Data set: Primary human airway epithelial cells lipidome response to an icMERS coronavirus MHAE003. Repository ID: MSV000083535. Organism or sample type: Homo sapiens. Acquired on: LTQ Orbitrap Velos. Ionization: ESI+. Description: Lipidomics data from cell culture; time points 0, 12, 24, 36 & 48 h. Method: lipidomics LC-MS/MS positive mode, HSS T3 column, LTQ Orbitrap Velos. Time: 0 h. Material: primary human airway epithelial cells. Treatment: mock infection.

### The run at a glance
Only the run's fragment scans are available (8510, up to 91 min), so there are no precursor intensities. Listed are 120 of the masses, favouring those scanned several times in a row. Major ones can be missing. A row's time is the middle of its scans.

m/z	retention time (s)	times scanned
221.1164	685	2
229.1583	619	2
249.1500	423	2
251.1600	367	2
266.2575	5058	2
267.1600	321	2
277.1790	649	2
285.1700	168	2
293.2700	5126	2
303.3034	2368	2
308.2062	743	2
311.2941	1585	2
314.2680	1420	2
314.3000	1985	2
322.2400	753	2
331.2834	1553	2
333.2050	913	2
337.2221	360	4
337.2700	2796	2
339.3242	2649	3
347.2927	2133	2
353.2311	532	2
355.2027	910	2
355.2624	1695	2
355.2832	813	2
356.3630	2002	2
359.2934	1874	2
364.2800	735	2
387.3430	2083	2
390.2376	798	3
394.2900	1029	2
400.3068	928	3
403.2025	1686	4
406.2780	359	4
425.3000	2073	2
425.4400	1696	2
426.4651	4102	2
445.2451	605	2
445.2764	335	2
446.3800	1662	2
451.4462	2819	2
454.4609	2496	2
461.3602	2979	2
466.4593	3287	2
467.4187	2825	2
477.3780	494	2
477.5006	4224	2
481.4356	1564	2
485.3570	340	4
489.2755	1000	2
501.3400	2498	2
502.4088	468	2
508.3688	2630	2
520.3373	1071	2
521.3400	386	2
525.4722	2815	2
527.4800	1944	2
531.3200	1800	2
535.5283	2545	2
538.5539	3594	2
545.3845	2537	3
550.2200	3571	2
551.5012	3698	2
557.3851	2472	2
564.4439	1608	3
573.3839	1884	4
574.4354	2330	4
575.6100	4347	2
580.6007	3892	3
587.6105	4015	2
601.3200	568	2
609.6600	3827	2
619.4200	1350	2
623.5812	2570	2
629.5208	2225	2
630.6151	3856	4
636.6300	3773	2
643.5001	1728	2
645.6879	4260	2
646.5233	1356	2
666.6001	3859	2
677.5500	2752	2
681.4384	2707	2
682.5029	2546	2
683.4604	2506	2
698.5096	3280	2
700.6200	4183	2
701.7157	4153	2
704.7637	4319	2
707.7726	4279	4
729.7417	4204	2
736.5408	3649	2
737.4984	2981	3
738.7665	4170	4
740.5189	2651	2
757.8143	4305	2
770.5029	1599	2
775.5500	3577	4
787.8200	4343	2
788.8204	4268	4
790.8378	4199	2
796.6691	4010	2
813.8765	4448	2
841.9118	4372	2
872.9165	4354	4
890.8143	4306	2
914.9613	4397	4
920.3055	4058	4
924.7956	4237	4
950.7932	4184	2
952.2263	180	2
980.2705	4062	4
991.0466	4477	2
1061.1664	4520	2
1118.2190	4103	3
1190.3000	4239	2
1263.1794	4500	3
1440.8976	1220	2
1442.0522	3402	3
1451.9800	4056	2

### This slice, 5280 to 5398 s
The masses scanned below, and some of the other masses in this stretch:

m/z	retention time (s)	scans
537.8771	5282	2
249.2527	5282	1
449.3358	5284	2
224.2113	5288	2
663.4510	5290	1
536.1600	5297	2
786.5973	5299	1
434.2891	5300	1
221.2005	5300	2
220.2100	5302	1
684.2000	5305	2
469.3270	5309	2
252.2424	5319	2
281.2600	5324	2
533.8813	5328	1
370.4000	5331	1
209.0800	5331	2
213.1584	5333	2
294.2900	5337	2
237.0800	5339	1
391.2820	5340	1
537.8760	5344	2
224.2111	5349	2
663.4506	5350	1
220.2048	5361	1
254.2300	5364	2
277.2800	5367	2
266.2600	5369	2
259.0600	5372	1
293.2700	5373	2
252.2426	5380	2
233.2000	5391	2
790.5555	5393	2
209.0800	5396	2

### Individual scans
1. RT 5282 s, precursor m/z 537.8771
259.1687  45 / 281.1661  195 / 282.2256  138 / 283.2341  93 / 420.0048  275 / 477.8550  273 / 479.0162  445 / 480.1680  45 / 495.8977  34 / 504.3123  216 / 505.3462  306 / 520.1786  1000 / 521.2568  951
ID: Reads as inorganic or metal-containing ion. This scan alone may not settle the call. Confidence 0.78.

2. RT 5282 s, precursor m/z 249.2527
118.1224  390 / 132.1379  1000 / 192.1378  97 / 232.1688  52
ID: Low-mass fragments fit 132.1379 C7H18NO+, 118.1224 C6H16NO+. No formula scored well. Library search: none.

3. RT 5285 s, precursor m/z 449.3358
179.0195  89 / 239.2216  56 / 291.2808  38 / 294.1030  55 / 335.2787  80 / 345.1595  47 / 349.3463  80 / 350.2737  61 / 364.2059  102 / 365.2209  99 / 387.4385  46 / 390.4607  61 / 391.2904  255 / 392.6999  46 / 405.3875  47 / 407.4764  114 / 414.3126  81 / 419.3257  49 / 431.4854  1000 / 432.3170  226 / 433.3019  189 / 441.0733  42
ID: Tentative composition C26H45N2O4+. This scan alone may not settle the call.

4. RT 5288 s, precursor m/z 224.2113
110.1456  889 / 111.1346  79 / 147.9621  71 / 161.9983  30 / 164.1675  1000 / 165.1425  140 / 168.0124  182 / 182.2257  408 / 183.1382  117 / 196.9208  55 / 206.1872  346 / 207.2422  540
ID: Composition C13H26N3+; not identified further. This scan alone may not settle the call. Much of the strong signal is not assigned to this ion.

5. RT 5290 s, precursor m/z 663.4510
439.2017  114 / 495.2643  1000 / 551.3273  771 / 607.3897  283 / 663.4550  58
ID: [M+H]+ of C42H63O4P, probably Tris(2,4-di-tert-butylphenyl)phosphate, CC(C)(C)c1ccc(OP(=O)(Oc2ccc(C(C)(C)C)cc2C(C)(C)C)Oc2ccc(C(C)(C)C)cc2C(C)(C)C)c(C(C)(C)C)c1. Confidence 0.80.
Assigned peaks: 439.2017 C26H32O4P+; 495.2643 C30H40O4P+; 551.3273 C34H48O4P+; 607.3897 C38H56O4P+ (loss of C4H8); 663.4550 C42H64O4P+ (precursor)
Structure candidates for C42H63O4P [M+H]+, most likely first: Tris(2,4-di-tert-butylphenyl)phosphate, CC(C)(C)c1ccc(OP(=O)(Oc2ccc(C(C)(C)C)cc2C(C)(C)C)Oc2ccc(C(C)(C)C)cc2C(C)(C)C)c(C(C)(C)C)c1 (80%); tris(3,5-ditert-butylphenyl) phosphate, CC(C)(C)c1cc(OP(=O)(Oc2cc(C(C)(C)C)cc(C(C)(C)C)c2)Oc2cc(C(C)(C)C)cc(C(C)(C)C)c2)cc(C(C)(C)C)c1 (4%); other (16%)

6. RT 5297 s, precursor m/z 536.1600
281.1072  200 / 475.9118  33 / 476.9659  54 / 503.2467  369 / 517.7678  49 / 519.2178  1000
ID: Reads as siloxane background ion. This scan alone may not settle the call. Confidence 0.93.

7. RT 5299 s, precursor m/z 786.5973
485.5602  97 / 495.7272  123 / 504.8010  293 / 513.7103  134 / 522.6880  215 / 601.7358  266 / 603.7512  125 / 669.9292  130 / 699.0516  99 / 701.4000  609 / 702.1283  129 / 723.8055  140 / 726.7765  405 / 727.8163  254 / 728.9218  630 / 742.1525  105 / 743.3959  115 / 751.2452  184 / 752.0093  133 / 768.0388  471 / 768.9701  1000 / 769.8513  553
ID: Tentative composition C44H85NO8P+. This scan alone may not settle the call.

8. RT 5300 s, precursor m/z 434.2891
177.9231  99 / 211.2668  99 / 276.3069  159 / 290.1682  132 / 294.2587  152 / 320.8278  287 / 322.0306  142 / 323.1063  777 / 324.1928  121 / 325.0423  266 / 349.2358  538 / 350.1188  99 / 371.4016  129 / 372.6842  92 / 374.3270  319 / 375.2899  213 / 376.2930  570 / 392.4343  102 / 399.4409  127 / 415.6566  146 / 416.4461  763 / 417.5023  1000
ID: Tentative composition C25H40NO5+. Much of the strong signal is not assigned to this ion.

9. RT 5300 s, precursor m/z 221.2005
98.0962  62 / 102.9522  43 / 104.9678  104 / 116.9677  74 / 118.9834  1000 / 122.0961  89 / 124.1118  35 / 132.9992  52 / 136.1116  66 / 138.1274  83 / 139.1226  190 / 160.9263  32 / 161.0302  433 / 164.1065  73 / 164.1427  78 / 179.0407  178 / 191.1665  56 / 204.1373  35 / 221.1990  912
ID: Tentative composition C14H25N2+. This ion alone may not settle the call.

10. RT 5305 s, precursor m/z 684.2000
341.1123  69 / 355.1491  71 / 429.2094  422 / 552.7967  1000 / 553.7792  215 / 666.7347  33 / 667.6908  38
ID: Reads as siloxane background ion. This scan alone may not settle the call. Confidence 0.93.

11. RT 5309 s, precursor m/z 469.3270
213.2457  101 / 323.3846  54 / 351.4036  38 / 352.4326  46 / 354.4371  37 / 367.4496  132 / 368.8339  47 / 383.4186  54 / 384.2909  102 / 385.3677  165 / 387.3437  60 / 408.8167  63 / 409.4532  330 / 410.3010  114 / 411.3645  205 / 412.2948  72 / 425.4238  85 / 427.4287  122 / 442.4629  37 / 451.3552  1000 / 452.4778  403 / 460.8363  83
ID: Tentative composition C28H46NaO4+. This scan alone may not settle the call.

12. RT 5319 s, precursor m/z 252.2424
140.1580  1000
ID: Composition C15H30N3+; not identified further. This scan alone may not settle the call. Much of the strong signal is not assigned to this ion.

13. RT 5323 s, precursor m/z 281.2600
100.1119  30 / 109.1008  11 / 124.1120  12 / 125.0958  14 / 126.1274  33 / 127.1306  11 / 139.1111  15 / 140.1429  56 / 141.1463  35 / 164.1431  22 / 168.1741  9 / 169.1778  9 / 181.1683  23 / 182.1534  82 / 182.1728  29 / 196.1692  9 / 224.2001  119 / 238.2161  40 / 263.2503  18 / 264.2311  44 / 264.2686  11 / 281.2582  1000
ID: C17H33N2O+; most likely C17H32N2O as [M+H]+. No structure assigned. Confidence 0.73.
Assigned peaks: 100.1119 C6H14N+; 109.1008 C8H13+; 124.1120 C8H14N+; 125.0958 C8H13O+; 126.1274 C8H16N+; 139.1111 C9H15O+; 140.1429 C9H18N+; 164.1431 C11H18N+; 168.1741 C11H22N+; 181.1683 C11H21N2+; 182.1534 C11H20NO+ (loss of C6H13N); 196.1692 C12H22NO+ (loss of C5H11N); 224.2001 C14H26NO+ (loss of C3H7N); 238.2161 C15H28NO+ (loss of C2H5N); 264.2311 C17H30NO+ (loss of NH3); 281.2582 C17H33N2O+ (precursor)

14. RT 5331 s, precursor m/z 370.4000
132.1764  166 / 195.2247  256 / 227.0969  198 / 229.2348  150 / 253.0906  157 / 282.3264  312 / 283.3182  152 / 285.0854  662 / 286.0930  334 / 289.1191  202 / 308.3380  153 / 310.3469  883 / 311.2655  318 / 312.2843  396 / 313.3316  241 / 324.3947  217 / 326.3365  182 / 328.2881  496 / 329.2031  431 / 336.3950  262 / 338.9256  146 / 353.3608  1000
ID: Tentative composition C24H52NO+. This scan alone may not settle the call. Much of the strong signal is not assigned to this ion.

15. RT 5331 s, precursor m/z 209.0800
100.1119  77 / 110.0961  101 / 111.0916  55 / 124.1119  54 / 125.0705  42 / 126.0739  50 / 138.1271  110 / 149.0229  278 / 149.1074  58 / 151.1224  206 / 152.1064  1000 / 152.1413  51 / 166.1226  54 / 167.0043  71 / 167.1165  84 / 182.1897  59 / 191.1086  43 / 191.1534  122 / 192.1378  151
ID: No formula scored well. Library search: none.

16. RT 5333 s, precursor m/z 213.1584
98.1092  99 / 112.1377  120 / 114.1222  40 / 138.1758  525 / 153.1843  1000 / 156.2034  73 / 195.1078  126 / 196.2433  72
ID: Composition C11H21N2O2+; not identified further. This scan alone may not settle the call. Much of the strong signal is not assigned to this ion.

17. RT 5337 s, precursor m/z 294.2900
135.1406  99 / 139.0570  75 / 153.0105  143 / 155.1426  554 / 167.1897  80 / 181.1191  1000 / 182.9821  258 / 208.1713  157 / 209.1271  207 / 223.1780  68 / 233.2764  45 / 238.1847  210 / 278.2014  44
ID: Composition C18H36N3+; not identified further. This scan alone may not settle the call. Much of the strong signal is not assigned to this ion.

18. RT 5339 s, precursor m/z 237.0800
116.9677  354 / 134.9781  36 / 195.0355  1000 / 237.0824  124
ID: Reads as inorganic or metal-containing ion. Confidence 0.93.

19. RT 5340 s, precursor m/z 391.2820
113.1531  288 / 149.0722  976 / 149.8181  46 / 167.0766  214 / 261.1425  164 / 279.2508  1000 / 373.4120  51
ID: Tentative composition C24H39O4+. This scan alone may not settle the call. Much of the strong signal is not assigned to this ion.

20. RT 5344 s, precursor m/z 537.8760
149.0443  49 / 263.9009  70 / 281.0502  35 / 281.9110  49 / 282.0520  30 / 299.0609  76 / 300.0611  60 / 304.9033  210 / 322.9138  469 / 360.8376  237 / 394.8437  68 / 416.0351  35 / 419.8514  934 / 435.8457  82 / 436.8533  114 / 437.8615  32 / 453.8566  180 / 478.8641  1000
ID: Reads as inorganic or metal-containing ion. Confidence 0.80.

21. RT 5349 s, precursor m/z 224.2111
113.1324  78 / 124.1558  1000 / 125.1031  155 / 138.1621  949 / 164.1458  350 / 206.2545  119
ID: Composition C13H26N3+; not identified further. This scan alone may not settle the call. Much of the strong signal is not assigned to this ion.

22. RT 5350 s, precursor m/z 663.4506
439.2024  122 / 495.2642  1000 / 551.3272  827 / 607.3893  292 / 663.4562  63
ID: [M+H]+ of C42H63O4P, probably Tris(2,4-di-tert-butylphenyl)phosphate, CC(C)(C)c1ccc(OP(=O)(Oc2ccc(C(C)(C)C)cc2C(C)(C)C)Oc2ccc(C(C)(C)C)cc2C(C)(C)C)c(C(C)(C)C)c1. Confidence 0.80. Class: Organic phosphoric acids and derivatives.
Assigned peaks: 439.2024 C26H32O4P+; 495.2642 C30H40O4P+; 551.3272 C34H48O4P+; 607.3893 C38H56O4P+ (loss of C4H8); 663.4562 C42H64O4P+ (precursor)
Structure candidates for C42H63O4P [M+H]+, most likely first: Tris(2,4-di-tert-butylphenyl)phosphate, CC(C)(C)c1ccc(OP(=O)(Oc2ccc(C(C)(C)C)cc2C(C)(C)C)Oc2ccc(C(C)(C)C)cc2C(C)(C)C)c(C(C)(C)C)c1 (80%); tris(3,5-ditert-butylphenyl) phosphate, CC(C)(C)c1cc(OP(=O)(Oc2cc(C(C)(C)C)cc(C(C)(C)C)c2)Oc2cc(C(C)(C)C)cc(C(C)(C)C)c2)cc(C(C)(C)C)c1 (4%); other (16%)

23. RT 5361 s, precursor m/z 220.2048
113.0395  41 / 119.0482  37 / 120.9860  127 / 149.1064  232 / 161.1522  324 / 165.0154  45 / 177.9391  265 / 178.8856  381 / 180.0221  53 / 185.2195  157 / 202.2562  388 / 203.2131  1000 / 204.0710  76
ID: No formula scored well. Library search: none.

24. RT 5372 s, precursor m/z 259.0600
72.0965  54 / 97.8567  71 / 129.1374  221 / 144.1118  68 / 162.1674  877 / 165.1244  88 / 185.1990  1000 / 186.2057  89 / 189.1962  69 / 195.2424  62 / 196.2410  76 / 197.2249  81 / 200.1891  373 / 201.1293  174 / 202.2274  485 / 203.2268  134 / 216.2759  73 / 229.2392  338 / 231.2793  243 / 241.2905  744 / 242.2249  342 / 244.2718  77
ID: No formula scored well. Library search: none.

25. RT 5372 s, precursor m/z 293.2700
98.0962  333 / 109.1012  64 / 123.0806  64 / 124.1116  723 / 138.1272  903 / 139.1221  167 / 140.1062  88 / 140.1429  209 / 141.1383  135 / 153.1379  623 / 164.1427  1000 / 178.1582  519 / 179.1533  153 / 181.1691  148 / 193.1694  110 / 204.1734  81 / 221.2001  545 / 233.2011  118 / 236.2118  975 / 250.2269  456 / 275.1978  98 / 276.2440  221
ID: Losses from the precursor: NH3 to 276.2440. Formula candidates: C17H33N4+, score 0.80. If right, neutral C17H32N4, [M+H]+. Assuming C17H33N4+: assigned ions: 276.2440 C17H30N3+, 250.2269 C15H28N3+, 236.2118 C14H26N3+, 233.2011 C15H25N2+, 221.2001 C14H25N2+, 204.1734 C14H22N+, 193.1694 C12H21N2+, 181.1691 C11H21N2+, 179.1533 C11H19N2+, 178.1582 C12H20N+, 164.1427 C11H18N+, 153.1379 C9H17N2+, 141.1383 C8H17N2+, 140.1429 C9H18N+, 139.1221 C8H15N2+, 138.1272 C9H16N+, 124.1116 C8H14N+, 109.1012 C8H13+, 98.0962 C6H12N+. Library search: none.

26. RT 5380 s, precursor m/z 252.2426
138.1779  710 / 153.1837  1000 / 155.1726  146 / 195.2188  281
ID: Composition C15H30N3+; not identified further. This scan alone may not settle the call. Much of the strong signal is not assigned to this ion.

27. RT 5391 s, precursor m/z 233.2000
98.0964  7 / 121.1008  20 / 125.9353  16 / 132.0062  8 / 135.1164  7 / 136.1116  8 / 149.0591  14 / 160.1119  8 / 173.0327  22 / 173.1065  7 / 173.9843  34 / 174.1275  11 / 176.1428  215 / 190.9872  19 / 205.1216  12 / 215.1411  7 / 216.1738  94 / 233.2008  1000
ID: Losses from the precursor: NH3 to 216.1738. Formula candidates: C15H25N2+, score 0.92. If right, neutral C15H24N2, [M+H]+. Assuming C15H25N2+: assigned product ions: 216.1738 C15H22N+, 176.1428 C12H18N+, 174.1275 C12H16N+, 121.1008 C9H13+. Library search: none.

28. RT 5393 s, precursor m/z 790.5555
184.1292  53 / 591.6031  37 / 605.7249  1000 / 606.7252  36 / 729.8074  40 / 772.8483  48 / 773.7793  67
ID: Composition C42H81NO10P+; not identified further. This scan alone may not settle the call. Much of the strong signal is not assigned to this ion.

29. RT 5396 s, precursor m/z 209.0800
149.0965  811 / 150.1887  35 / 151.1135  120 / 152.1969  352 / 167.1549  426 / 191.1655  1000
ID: Low-mass fragments fit 149.0965 C10H13O+. No formula scored well. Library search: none.

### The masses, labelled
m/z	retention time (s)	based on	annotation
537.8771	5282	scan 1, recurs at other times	probably an inorganic or metal-containing ion (perhaps background, or a peak's tail)
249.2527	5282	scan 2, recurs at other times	unknown (perhaps background, or a peak's tail)
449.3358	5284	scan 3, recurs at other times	tentatively C26H45N2O4+ (perhaps background, or a peak's tail)
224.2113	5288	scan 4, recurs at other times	probably C13H26N3+ (the spectrum may be mixed) (perhaps background, or a peak's tail)
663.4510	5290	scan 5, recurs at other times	likely Tris(2,4-di-tert-butylphenyl)phosphate, C42H63O4P [M+H]+, usually a lab contaminant (perhaps background, or a peak's tail)
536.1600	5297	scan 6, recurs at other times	probably a siloxane background ion (perhaps background, or a peak's tail)
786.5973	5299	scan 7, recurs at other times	tentatively C44H85NO8P+ (perhaps background, or a peak's tail)
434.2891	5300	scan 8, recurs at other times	tentatively C25H40NO5+ (the spectrum may be mixed) (perhaps background, or a peak's tail)
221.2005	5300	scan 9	tentatively C14H25N2+
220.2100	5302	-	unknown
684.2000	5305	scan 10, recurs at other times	probably a siloxane background ion (perhaps background, or a peak's tail)
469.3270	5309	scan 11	tentatively C28H46NaO4+
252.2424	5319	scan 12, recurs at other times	probably C15H30N3+ (the spectrum may be mixed) (perhaps background, or a peak's tail)
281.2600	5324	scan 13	probably C17H32N2O [M+H]+
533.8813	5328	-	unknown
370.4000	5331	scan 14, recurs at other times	tentatively C24H52NO+ (the spectrum may be mixed) (perhaps background, or a peak's tail)
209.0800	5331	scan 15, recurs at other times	unknown (perhaps background, or a peak's tail)
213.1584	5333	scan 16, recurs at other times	probably C11H21N2O2+ (the spectrum may be mixed) (perhaps background, or a peak's tail)
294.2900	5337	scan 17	probably C18H36N3+ (the spectrum may be mixed)
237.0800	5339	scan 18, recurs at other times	probably an inorganic or metal-containing ion (perhaps background, or a peak's tail)
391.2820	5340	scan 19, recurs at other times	tentatively C24H39O4+ (the spectrum may be mixed) (perhaps background, or a peak's tail)
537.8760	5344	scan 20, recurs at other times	probably an inorganic or metal-containing ion (perhaps background, or a peak's tail)
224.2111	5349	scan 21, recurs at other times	probably C13H26N3+ (the spectrum may be mixed) (perhaps background, or a peak's tail)
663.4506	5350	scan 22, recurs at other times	likely Tris(2,4-di-tert-butylphenyl)phosphate, C42H63O4P [M+H]+, usually a lab contaminant (perhaps background, or a peak's tail)
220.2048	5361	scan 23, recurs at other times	unknown (perhaps background, or a peak's tail)
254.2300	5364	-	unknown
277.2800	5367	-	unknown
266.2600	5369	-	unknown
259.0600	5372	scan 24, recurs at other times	unknown (perhaps background, or a peak's tail)
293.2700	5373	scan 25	unknown
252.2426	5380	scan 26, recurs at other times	probably C15H30N3+ (the spectrum may be mixed) (perhaps background, or a peak's tail)
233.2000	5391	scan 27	unknown
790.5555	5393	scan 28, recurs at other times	probably C42H81NO10P+ (the spectrum may be mixed) (perhaps background, or a peak's tail)
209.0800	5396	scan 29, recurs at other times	unknown (perhaps background, or a peak's tail)